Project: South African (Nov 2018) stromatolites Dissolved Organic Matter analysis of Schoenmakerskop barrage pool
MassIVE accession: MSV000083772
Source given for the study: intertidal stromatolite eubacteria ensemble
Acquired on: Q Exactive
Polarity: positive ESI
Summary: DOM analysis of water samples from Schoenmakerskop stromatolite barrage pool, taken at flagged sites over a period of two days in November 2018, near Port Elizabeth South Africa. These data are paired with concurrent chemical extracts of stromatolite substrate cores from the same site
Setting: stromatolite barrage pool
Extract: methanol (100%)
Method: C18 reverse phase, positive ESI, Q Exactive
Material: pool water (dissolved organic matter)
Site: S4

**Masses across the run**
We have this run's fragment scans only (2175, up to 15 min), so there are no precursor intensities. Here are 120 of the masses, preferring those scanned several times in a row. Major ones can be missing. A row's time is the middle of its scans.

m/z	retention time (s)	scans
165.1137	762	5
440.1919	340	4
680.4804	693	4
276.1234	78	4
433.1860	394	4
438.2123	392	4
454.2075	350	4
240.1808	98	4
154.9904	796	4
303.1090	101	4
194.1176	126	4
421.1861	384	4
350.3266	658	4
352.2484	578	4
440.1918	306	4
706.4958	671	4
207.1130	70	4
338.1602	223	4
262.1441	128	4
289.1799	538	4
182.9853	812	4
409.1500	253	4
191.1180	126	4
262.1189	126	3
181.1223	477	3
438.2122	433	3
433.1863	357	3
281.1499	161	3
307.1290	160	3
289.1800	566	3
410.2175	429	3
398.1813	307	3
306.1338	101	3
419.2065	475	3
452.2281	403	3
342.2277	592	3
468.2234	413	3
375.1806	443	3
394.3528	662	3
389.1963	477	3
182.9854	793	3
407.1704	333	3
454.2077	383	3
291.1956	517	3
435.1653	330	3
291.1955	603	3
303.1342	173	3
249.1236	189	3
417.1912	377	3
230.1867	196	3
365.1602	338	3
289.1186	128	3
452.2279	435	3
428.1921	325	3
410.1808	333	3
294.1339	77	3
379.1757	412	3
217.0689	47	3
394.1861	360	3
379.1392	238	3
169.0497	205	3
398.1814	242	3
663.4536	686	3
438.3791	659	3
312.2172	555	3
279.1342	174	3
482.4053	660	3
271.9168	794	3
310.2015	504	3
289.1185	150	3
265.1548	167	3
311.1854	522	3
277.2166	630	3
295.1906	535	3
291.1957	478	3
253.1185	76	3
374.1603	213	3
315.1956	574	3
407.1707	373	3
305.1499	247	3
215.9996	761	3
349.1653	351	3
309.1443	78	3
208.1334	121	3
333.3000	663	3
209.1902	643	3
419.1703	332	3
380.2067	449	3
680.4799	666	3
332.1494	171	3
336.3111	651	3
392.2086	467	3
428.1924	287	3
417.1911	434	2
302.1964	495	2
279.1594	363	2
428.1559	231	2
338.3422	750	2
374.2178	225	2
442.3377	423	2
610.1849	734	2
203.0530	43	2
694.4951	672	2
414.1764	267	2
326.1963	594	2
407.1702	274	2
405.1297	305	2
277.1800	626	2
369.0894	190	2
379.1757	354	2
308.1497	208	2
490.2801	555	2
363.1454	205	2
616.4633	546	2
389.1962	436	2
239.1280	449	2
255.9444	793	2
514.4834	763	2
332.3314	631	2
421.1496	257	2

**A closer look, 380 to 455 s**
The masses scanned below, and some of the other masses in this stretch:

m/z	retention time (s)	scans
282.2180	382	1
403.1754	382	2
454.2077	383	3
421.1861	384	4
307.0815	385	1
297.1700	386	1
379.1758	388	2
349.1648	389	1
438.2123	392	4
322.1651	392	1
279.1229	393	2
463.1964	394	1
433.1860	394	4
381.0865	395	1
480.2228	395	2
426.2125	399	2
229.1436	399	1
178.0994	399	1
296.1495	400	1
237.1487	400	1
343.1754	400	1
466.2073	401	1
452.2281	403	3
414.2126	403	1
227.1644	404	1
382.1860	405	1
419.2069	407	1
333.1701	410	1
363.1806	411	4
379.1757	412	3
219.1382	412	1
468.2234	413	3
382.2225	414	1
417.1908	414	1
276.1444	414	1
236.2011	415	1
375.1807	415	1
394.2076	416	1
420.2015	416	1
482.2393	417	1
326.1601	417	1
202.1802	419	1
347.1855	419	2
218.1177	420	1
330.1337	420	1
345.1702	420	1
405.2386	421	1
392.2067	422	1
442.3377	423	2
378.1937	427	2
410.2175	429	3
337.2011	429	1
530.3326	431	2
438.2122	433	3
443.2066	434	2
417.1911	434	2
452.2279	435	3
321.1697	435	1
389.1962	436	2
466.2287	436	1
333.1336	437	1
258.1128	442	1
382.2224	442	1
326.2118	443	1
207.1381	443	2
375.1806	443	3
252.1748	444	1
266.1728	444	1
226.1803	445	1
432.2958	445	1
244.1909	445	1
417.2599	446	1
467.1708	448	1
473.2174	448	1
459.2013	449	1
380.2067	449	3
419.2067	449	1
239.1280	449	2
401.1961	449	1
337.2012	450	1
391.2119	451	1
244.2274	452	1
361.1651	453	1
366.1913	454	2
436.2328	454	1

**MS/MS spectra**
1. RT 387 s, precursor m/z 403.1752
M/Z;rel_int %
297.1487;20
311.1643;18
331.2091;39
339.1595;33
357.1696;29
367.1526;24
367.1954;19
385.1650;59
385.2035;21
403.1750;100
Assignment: The ion is C22H27O7+.
Peaks:
m/z 297.1487 C19H21O3+
m/z 311.1643 C20H23O3+ (loss of C2H4O4)
m/z 339.1595 C21H23O4+ (loss of CH2O2 + H2O)
m/z 357.1696 C21H25O5+ (loss of CH2O2)
m/z 385.1650 C22H25O6+ (loss of H2O)
m/z 403.1750 precursor

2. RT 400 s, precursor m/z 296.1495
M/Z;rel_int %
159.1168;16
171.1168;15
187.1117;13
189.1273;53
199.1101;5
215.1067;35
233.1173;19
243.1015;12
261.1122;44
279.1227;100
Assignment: Likely formula C15H18O5 ([M+NH4]+, ion C15H22NO5+).
Peaks:
m/z 159.1168 C12H15+
m/z 171.1168 C13H15+
m/z 187.1117 C13H15O+
m/z 189.1273 C13H17O+
m/z 215.1067 C14H15O2+
m/z 233.1173 C14H17O3+ (loss of CH5NO2)
m/z 243.1015 C15H15O3+ (loss of 2 H2O + NH3)
m/z 261.1122 C15H17O4+ (loss of H2O + NH3)
m/z 279.1227 C15H19O5+ (loss of NH3)

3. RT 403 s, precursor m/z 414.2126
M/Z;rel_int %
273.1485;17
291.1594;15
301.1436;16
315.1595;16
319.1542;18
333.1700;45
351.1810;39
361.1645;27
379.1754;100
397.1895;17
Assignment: Likely formula C20H28O8 ([M+NH4]+, ion C20H32NO8+).
Peaks:
m/z 273.1485 C17H21O3+
m/z 291.1594 C17H23O4+
m/z 301.1436 C18H21O4+
m/z 315.1595 C19H23O4+
m/z 319.1542 C18H23O5+
m/z 333.1700 C19H25O5+
m/z 351.1810 C19H27O6+ (loss of CH5NO2)
m/z 361.1645 C20H25O6+ (loss of 2 H2O + NH3)
m/z 379.1754 C20H27O7+ (loss of H2O + NH3)

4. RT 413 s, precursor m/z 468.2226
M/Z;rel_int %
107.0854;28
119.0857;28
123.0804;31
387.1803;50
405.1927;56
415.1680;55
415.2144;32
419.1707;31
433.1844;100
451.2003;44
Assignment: Likely formula C23H30O9 ([M+NH4]+, ion C23H34NO9+).
Peaks:
m/z 107.0854 C8H11+
m/z 119.0857 C9H11+
m/z 387.1803 C22H27O6+
m/z 419.1707 C22H27O8+
m/z 433.1844 C23H29O8+ (loss of H2O + NH3)

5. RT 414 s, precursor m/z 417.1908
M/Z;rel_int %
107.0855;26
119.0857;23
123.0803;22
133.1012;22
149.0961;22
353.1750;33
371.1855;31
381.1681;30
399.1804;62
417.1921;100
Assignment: The ion is C23H29O7+.
Peaks:
m/z 107.0855 C8H11+
m/z 119.0857 C9H11+
m/z 149.0961 C10H13O+
m/z 353.1750 C22H25O4+ (loss of CH2O2 + H2O)
m/z 371.1855 C22H27O5+ (loss of CH2O2)
m/z 399.1804 C23H27O6+ (loss of H2O)
m/z 417.1921 precursor

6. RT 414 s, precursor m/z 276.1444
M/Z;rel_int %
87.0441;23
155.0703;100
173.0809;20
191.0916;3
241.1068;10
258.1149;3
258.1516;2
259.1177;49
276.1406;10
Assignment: The ion is C12H22NO6+.
Peaks:
m/z 87.0441 C4H7O2+
m/z 155.0703 C8H11O3+
m/z 173.0809 C8H13O4+
m/z 241.1068 C12H17O5+ (loss of H2O + NH3)
m/z 259.1177 C12H19O6+ (loss of NH3)

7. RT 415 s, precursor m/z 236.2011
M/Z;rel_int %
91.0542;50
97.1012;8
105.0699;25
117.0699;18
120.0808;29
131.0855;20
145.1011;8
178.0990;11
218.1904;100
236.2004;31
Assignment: Likely formula C15H25NO ([M+H]+, ion C15H26NO+). Likely class: Benzene and substituted derivatives.
Peaks:
m/z 91.0542 C7H7+
m/z 97.1012 C7H13+
m/z 105.0699 C8H9+
m/z 117.0699 C9H9+
m/z 120.0808 C8H10N+
m/z 218.1904 C15H24N+ (loss of H2O)
m/z 236.2004 precursor
Candidates for C15H25NO [M+H]+, with the chance of each:
2-amino-1-phenylnonan-3-ol, CCCCCCC(O)C(N)Cc1ccccc1, p=23%
2-amino-7-methyl-1-phenyloctan-3-ol, CC(C)CCCC(O)C(N)Cc1ccccc1, p=4%
not listed, p=73%

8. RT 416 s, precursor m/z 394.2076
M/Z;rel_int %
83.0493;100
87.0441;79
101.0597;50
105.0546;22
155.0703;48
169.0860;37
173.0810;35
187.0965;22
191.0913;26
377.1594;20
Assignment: Likely formula C17H28O9 ([M+NH4]+, ion C17H32NO9+). Likely class: Carboxylic acids and derivatives.
Peaks:
m/z 83.0493 C5H7O+
m/z 87.0441 C4H7O2+
m/z 101.0597 C5H9O2+
m/z 105.0546 C4H9O3+
m/z 155.0703 C8H11O3+
m/z 169.0860 C9H13O3+
m/z 173.0810 C8H13O4+
m/z 187.0965 C9H15O4+
m/z 191.0913 C8H15O5+
Candidates for C17H28O9 [M+NH4]+, with the chance of each:
CCC(O)CC(=O)OC(C)CC(=O)OC(C)CC(=O)OC(C)CC(=O)O (in silico), p=9%
COC(=O)CC(C)OC(=O)CC(C)OC(=O)CC(C)OC(=O)CC(C)O (in silico), p=3%
not listed, p=88%

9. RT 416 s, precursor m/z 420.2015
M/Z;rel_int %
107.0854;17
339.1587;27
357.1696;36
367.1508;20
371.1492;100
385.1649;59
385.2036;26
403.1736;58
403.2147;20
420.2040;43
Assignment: Likely formula C22H26O7 ([M+NH4]+, ion C22H30NO7+).
Peaks:
m/z 107.0854 C8H11+
m/z 339.1587 C21H23O4+
m/z 357.1696 C21H25O5+ (loss of CH5NO2)
m/z 371.1492 C21H23O6+
m/z 385.1649 C22H25O6+ (loss of H2O + NH3)
m/z 420.2040 precursor

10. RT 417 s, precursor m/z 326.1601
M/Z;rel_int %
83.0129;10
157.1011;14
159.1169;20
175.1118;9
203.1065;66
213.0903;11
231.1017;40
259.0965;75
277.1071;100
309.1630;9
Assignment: Likely formula C16H20O6 ([M+NH4]+, ion C16H24NO6+).
Peaks:
m/z 83.0129 C4H3O2+
m/z 157.1011 C12H13+
m/z 159.1169 C12H15+
m/z 175.1118 C12H15O+
m/z 203.1065 C13H15O2+
m/z 213.0903 C14H13O2+
m/z 231.1017 C14H15O3+
m/z 259.0965 C15H15O4+
m/z 277.1071 C15H17O5+
Candidates for C16H20O6 [M+NH4]+, with the chance of each:
COC1OC(=O)CC2C3CCCC4(C)C(=O)OC(C34)C3OC123, p=23%
COC1OC(=O)C=C2C3CCCC4(C)C(=O)OC(C(O)C21)C34, p=3%
not listed, p=74%

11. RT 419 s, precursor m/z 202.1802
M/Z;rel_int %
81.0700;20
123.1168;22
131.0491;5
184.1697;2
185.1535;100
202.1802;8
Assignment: The ion is C11H24NO2+.
Peaks:
m/z 81.0700 C6H9+
m/z 123.1168 C9H15+
m/z 185.1535 C11H21O2+ (loss of NH3)
m/z 202.1802 precursor

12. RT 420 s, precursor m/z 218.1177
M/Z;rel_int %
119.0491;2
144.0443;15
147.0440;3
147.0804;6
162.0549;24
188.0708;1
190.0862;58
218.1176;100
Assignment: Likely formula C13H15NO2 ([M+H]+, ion C13H16NO2+).
Peaks:
m/z 144.0443 C9H6NO+ (loss of C4H10O)
m/z 147.0440 C9H7O2+ (loss of C4H9N)
m/z 147.0804 C10H11O+ (loss of C3H5NO)
m/z 162.0549 C9H8NO2+ (loss of C4H8)
m/z 190.0862 C11H12NO2+ (loss of C2H4)
m/z 218.1176 precursor
Candidates for C13H15NO2 [M+H]+, with the chance of each:
2,4-diethoxyquinoline, CCOc1cc(OCC)c2ccccc2n1, p=22%
not listed, p=78%

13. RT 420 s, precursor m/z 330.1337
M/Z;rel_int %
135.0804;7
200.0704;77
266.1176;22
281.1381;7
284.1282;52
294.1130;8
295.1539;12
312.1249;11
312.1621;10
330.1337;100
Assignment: The ion is C18H20NO5+.
Peaks:
m/z 200.0704 C12H10NO2+
m/z 266.1176 C17H16NO2+ (loss of CH2O2 + H2O)
m/z 284.1282 C17H18NO3+ (loss of CH2O2)
m/z 294.1130 C18H16NO3+ (loss of 2 H2O)
m/z 330.1337 precursor

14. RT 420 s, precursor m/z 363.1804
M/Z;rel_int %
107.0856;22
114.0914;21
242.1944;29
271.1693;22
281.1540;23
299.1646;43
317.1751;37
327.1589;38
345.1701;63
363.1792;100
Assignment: Likely formula C20H26O6 ([M+H]+, ion C20H27O6+).
Peaks:
m/z 107.0856 C8H11+
m/z 271.1693 C18H23O2+ (loss of C2H4O4)
m/z 281.1540 C19H21O2+
m/z 299.1646 C19H23O3+ (loss of CH2O2 + H2O)
m/z 317.1751 C19H25O4+ (loss of CH2O2)
m/z 327.1589 C20H23O4+ (loss of 2 H2O)
m/z 345.1701 C20H25O5+ (loss of H2O)
m/z 363.1792 precursor

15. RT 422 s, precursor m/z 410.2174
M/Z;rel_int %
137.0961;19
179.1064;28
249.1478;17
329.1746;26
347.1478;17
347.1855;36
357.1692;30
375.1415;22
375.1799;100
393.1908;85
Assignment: Likely formula C21H28O7 ([M+NH4]+, ion C21H32NO7+).
Peaks:
m/z 137.0961 C9H13O+
m/z 179.1064 C11H15O2+
m/z 249.1478 C15H21O3+
m/z 329.1746 C20H25O4+
m/z 347.1478 C19H23O6+
m/z 347.1855 C20H27O5+ (loss of CH5NO2)
m/z 357.1692 C21H25O5+ (loss of 2 H2O + NH3)
m/z 375.1799 C21H27O6+ (loss of H2O + NH3)
m/z 393.1908 C21H29O7+ (loss of NH3)

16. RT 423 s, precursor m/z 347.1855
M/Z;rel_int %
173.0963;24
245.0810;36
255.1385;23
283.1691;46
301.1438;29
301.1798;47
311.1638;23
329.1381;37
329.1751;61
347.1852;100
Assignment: The ion is C20H27O5+.
Peaks:
m/z 173.0963 C12H13O+
m/z 245.0810 C14H13O4+
m/z 255.1385 C17H19O2+ (loss of C3H8O3)
m/z 283.1691 C19H23O2+ (loss of CH2O2 + H2O)
m/z 301.1438 C18H21O4+ (loss of C2H6O)
m/z 301.1798 C19H25O3+ (loss of CH2O2)
m/z 311.1638 C20H23O3+ (loss of 2 H2O)
m/z 329.1751 C20H25O4+ (loss of H2O)
m/z 347.1852 precursor

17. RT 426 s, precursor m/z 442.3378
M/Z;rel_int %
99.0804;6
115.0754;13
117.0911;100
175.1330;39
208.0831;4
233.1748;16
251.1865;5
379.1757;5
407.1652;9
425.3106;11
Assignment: [M+NH4]+ of C21H44O8, probably PPG (7), CC(O)COC(C)COC(C)COC(C)COC(C)COC(C)COC(C)CO. Likely class: Organooxygen compounds.
Peaks:
m/z 99.0804 C6H11O+
m/z 115.0754 C6H11O2+
m/z 117.0911 C6H13O2+
m/z 175.1330 C9H19O3+
m/z 233.1748 C12H25O4+
m/z 425.3106 C21H45O8+ (loss of NH3)
Candidates for C21H44O8 [M+NH4]+, with the chance of each:
PPG (7), CC(O)COC(C)COC(C)COC(C)COC(C)COC(C)COC(C)CO, p=72%
CC(O)COCC(C)OCC(C)OCC(C)OCC(C)OCC(C)OCC(C)O, p=4%
not listed, p=24%

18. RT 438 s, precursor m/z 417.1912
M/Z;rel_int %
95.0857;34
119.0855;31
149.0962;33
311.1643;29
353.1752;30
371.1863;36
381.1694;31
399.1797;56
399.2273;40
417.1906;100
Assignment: Likely formula C23H28O7 ([M+H]+, ion C23H29O7+).
Peaks:
m/z 95.0857 C7H11+
m/z 119.0855 C9H11+
m/z 149.0962 C10H13O+
m/z 311.1643 C20H23O3+
m/z 353.1752 C22H25O4+ (loss of CH2O2 + H2O)
m/z 371.1863 C22H27O5+ (loss of CH2O2)
m/z 381.1694 C23H25O5+ (loss of 2 H2O)
m/z 399.1797 C23H27O6+ (loss of H2O)
m/z 417.1906 precursor

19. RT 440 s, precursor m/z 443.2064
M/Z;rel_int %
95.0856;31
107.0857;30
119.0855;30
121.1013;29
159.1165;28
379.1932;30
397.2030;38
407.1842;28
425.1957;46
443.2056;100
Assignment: Likely formula C25H30O7 ([M+H]+, ion C25H31O7+).
Peaks:
m/z 95.0856 C7H11+
m/z 107.0857 C8H11+
m/z 119.0855 C9H11+
m/z 159.1165 C12H15+
m/z 407.1842 C25H27O5+ (loss of 2 H2O)
m/z 425.1957 C25H29O6+ (loss of H2O)
m/z 443.2056 precursor

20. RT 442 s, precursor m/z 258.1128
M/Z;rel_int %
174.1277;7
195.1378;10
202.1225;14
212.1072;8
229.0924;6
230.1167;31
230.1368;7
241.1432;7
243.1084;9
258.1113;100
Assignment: Ion formula probably C15H16NO3+.
Peaks:
m/z 174.1277 C12H16N+ (loss of C3O3)
m/z 202.1225 C13H16NO+ (loss of C2O2)
m/z 212.1072 C14H14NO+ (loss of CH2O2)
m/z 230.1167 C14H16NO2+ (loss of CO)
m/z 258.1113 precursor

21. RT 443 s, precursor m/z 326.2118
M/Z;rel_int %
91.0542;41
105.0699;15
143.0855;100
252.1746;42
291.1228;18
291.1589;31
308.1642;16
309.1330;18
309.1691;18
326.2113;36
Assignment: [M+H]+ of C21H27NO2, probably Norpropoxyphene, CCC(=O)OC(Cc1ccccc1)(c1ccccc1)C(C)CNC.
Peaks:
m/z 91.0542 C7H7+ benzyl/tropylium
m/z 105.0699 C8H9+
m/z 143.0855 C11H11+
m/z 252.1746 C18H22N+ (piece *C(Cc1ccccc1)(c1ccccc1)C(C)CNC)
m/z 326.2113 precursor
Candidates for C21H27NO2 [M+H]+, with the chance of each:
Norpropoxyphene, CCC(=O)OC(Cc1ccccc1)(c1ccccc1)C(C)CNC, p=81%
[3-(dimethylamino)-2-methyl-1,1-diphenylpropyl] propanoate, CCC(=O)OC(c1ccccc1)(c1ccccc1)C(C)CN(C)C, p=5%
not listed, p=14%

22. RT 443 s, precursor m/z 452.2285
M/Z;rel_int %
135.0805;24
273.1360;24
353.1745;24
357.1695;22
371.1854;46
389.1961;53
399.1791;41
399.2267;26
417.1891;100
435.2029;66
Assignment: The ion is C23H34NO8+.
Peaks:
m/z 273.1360 C16H19NO3+•
m/z 353.1745 C22H25O4+
m/z 357.1695 C21H25O5+
m/z 371.1854 C22H27O5+
m/z 389.1961 C22H29O6+ (loss of CH5NO2)
m/z 399.1791 C23H27O6+ (loss of 2 H2O + NH3)
m/z 435.2029 C23H31O8+ (loss of NH3)

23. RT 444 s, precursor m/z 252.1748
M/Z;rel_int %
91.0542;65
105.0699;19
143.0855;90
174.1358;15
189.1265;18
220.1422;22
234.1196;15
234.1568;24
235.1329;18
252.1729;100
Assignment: Ranked ion formulas (unconfirmed): C18H22N+ 0.50. Small ions: 143.0855 C11H11+, 105.0699 C8H9+, 91.0542 C7H7+.

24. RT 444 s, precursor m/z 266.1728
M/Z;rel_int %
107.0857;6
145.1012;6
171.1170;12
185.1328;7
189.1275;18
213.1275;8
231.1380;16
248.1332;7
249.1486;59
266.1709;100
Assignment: No confident match or formula.

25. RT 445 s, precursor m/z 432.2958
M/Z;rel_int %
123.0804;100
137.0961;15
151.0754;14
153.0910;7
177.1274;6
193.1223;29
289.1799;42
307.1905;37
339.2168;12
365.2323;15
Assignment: Likely formula C22H38O7 ([M+NH4]+, ion C22H42NO7+).
Peaks:
m/z 137.0961 C9H13O+
m/z 151.0754 C9H11O2+
m/z 153.0910 C9H13O2+
m/z 177.1274 C12H17O+
m/z 193.1223 C12H17O2+
m/z 339.2168 C19H31O5+
m/z 365.2323 C21H33O5+
Candidates for C22H38O7 [M+NH4]+, with the chance of each:
CCC1OC(=O)C(C)C(=O)C(C)CC(C)(OC)CC(C)C(=O)C(C)C(O)C1(C)O, p=11%
COC1C(C)CC2(CO2)C(=O)C(C)C(O)C(C)C(C)OC(=O)C(C)C(OC)C1C, p=5%
CCC1OC(=O)C(C)C(O)C(C)C2OC3(OC1(C)C(O)C3C)C(C)CC2(C)OC, p=4%
not listed, p=80%

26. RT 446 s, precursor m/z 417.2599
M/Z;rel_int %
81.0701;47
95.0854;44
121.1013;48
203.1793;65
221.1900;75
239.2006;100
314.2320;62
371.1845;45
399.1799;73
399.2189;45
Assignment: Small ions: 95.0854 C7H11+, 81.0701 C6H9+.

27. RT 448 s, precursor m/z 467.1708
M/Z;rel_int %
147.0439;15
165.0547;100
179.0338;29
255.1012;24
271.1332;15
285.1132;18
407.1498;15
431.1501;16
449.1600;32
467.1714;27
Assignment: The ion is C26H27O8+.
Peaks:
m/z 147.0439 C9H7O2+
m/z 165.0547 C9H9O3+
m/z 179.0338 C9H7O4+
m/z 255.1012 C16H15O3+
m/z 271.1332 C17H19O3+
m/z 407.1498 C24H23O6+ (loss of C2H4O2)
m/z 431.1501 C26H23O6+ (loss of 2 H2O)
m/z 449.1600 C26H25O7+ (loss of H2O)
m/z 467.1714 precursor

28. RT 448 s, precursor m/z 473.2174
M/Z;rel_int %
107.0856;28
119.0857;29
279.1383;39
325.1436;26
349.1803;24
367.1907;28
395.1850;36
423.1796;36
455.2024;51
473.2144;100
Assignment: The ion is C26H33O8+.
Peaks:
m/z 107.0856 C8H11+
m/z 119.0857 C9H11+
m/z 279.1383 C19H19O2+
m/z 325.1436 C20H21O4+
m/z 349.1803 C23H25O3+
m/z 367.1907 C23H27O4+
m/z 395.1850 C24H27O5+ (loss of C2H6O3)
m/z 423.1796 C25H27O6+
m/z 473.2144 precursor

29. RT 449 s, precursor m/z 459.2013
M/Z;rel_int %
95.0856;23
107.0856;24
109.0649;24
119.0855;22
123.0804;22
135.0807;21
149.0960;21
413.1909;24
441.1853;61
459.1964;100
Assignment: Small ions: 149.0960 C10H13O+, 119.0855 C9H11+, 109.0649 C7H9O+, 107.0856 C8H11+, 95.0856 C7H11+.

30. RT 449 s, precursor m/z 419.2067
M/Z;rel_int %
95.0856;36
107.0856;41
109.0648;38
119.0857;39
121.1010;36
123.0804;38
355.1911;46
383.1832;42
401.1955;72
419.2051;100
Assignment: Likely formula C23H30O7 ([M+H]+, ion C23H31O7+).
Peaks:
m/z 95.0856 C7H11+
m/z 107.0856 C8H11+
m/z 109.0648 C7H9O+
m/z 119.0857 C9H11+
m/z 355.1911 C22H27O4+ (loss of CH2O2 + H2O)
m/z 401.1955 C23H29O6+ (loss of H2O)
m/z 419.2051 precursor

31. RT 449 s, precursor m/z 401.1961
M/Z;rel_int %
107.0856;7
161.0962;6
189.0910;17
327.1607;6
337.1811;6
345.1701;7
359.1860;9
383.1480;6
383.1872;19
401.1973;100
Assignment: Appears at about the same time as scan 30, and the two masses fit one molecule, C23H30O7, as [M+H]+ there and [M+H-H2O]+ here. So this ion is probably C23H29O6+.
Peaks:
m/z 107.0856 C8H11+
m/z 161.0962 C11H13O+
m/z 189.0910 C12H13O2+
m/z 345.1701 C20H25O5+ (loss of C3H4O)
m/z 359.1860 C21H27O5+ (loss of C2H2O)
m/z 401.1973 precursor
Candidates for C23H28O6 [M+H]+, with the chance of each:
CC12CCC(=O)C=C1CC(C(=O)O)C1C3CCC4(CCC(=O)O4)C3(C)CC3OC312, p=18%
CC12CC3OC34C(C3CC5(CC(=O)CCC54C)OC3=O)C1CCC21CCC(=O)O1, p=6%
not listed, p=76%

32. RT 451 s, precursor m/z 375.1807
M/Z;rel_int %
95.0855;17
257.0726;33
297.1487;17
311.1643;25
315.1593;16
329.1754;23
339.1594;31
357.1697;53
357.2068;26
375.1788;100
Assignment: Likely formula C21H26O6 ([M+H]+, ion C21H27O6+).
Peaks:
m/z 95.0855 C7H11+
m/z 297.1487 C19H21O3+ (loss of C2H6O3)
m/z 311.1643 C20H23O3+ (loss of CH2O2 + H2O)
m/z 315.1593 C19H23O4+ (loss of C2H4O2)
m/z 329.1754 C20H25O4+ (loss of CH2O2)
m/z 339.1594 C21H23O4+ (loss of 2 H2O)
m/z 357.1697 C21H25O5+ (loss of H2O)
m/z 375.1788 precursor

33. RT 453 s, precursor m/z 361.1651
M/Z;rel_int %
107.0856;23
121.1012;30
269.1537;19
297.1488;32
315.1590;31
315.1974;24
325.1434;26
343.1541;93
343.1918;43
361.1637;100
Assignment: Likely formula C20H24O6 ([M+H]+, ion C20H25O6+).
Peaks:
m/z 107.0856 C8H11+
m/z 269.1537 C18H21O2+ (loss of C2H4O4)
m/z 297.1488 C19H21O3+ (loss of CH2O2 + H2O)
m/z 315.1590 C19H23O4+ (loss of CH2O2)
m/z 325.1434 C20H21O4+ (loss of 2 H2O)
m/z 343.1541 C20H23O5+ (loss of H2O)
m/z 361.1637 precursor

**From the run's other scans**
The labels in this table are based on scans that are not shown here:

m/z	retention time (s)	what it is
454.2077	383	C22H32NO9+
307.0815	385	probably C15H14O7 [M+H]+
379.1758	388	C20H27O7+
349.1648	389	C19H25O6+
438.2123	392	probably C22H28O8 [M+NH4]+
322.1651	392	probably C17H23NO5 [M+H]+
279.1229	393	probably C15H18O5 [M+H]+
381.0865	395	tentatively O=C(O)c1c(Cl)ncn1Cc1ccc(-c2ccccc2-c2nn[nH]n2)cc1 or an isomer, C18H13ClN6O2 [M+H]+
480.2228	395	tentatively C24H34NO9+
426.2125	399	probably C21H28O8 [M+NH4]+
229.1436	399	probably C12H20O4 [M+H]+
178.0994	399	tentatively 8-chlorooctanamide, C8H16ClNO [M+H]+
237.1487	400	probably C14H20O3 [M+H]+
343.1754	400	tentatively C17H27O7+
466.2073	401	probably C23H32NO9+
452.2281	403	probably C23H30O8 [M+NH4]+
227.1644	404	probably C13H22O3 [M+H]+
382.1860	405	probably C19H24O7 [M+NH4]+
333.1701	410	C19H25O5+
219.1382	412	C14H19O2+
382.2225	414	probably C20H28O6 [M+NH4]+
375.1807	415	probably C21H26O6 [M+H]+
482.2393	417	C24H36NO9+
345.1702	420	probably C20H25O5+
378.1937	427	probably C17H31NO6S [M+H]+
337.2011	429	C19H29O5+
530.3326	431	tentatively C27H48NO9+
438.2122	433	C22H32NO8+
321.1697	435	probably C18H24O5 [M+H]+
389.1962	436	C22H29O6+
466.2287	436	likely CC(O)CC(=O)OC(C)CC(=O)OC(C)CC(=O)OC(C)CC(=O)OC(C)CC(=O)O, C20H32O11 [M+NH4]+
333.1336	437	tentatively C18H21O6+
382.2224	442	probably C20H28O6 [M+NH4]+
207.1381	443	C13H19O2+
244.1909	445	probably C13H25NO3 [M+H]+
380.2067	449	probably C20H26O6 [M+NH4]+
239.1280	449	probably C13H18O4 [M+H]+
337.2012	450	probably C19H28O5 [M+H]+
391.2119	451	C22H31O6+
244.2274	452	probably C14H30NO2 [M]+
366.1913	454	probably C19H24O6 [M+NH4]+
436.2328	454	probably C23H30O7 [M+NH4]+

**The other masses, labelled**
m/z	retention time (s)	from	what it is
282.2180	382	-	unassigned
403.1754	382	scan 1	C22H27O7+
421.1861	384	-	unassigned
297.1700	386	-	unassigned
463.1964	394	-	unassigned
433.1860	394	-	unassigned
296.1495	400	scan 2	probably C15H18O5 [M+NH4]+
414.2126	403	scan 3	probably C20H28O8 [M+NH4]+
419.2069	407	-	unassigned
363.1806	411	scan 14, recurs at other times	probably C20H26O6 [M+H]+ (perhaps background, or a peak's tail)
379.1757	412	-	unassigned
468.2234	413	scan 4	probably C23H30O9 [M+NH4]+
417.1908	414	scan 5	C23H29O7+
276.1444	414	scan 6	C12H22NO6+
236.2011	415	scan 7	probably C15H25NO [M+H]+
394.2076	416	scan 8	probably C17H28O9 [M+NH4]+
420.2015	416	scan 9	probably C22H26O7 [M+NH4]+
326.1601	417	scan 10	probably C16H20O6 [M+NH4]+
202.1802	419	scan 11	C11H24NO2+
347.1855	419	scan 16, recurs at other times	C20H27O5+ (perhaps background, or a peak's tail)
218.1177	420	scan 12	probably C13H15NO2 [M+H]+
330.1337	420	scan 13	C18H20NO5+
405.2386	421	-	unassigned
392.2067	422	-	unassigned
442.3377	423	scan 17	likely PPG (7), C21H44O8 [M+NH4]+, usually a lab contaminant
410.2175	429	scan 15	probably C21H28O7 [M+NH4]+
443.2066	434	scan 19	probably C25H30O7 [M+H]+
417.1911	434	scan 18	probably C23H28O7 [M+H]+
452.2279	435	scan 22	C23H34NO8+
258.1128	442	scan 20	tentatively C15H16NO3+
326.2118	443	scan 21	likely Norpropoxyphene, C21H27NO2 [M+H]+
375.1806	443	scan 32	probably C21H26O6 [M+H]+
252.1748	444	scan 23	unassigned
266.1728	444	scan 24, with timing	probably [M+Na]+ of the molecule that gives 244.1909 (C13H25NO3)
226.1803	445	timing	probably [M+H-H2O]+ of the molecule that gives 244.1909 (C13H25NO3)
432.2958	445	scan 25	probably C22H38O7 [M+NH4]+
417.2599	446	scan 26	unassigned
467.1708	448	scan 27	C26H27O8+
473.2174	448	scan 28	C26H33O8+
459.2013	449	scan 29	unassigned
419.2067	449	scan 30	probably C23H30O7 [M+H]+
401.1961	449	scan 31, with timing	probably [M+H-H2O]+ of the molecule that gives 419.2067 (C23H30O7)
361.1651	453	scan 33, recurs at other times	probably C20H24O6 [M+H]+ (perhaps background, or a peak's tail)

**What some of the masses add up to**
- At 445 s, 3 masses probably come from one molecule, C13H25NO3: 244.1909 [M+H]+, 266.1728 [M+Na]+ and 226.1803 [M+H-H2O]+.
- At 449 s, 2 masses probably come from one molecule, C23H30O7: 419.2067 [M+H]+ and 401.1961 [M+H-H2O]+.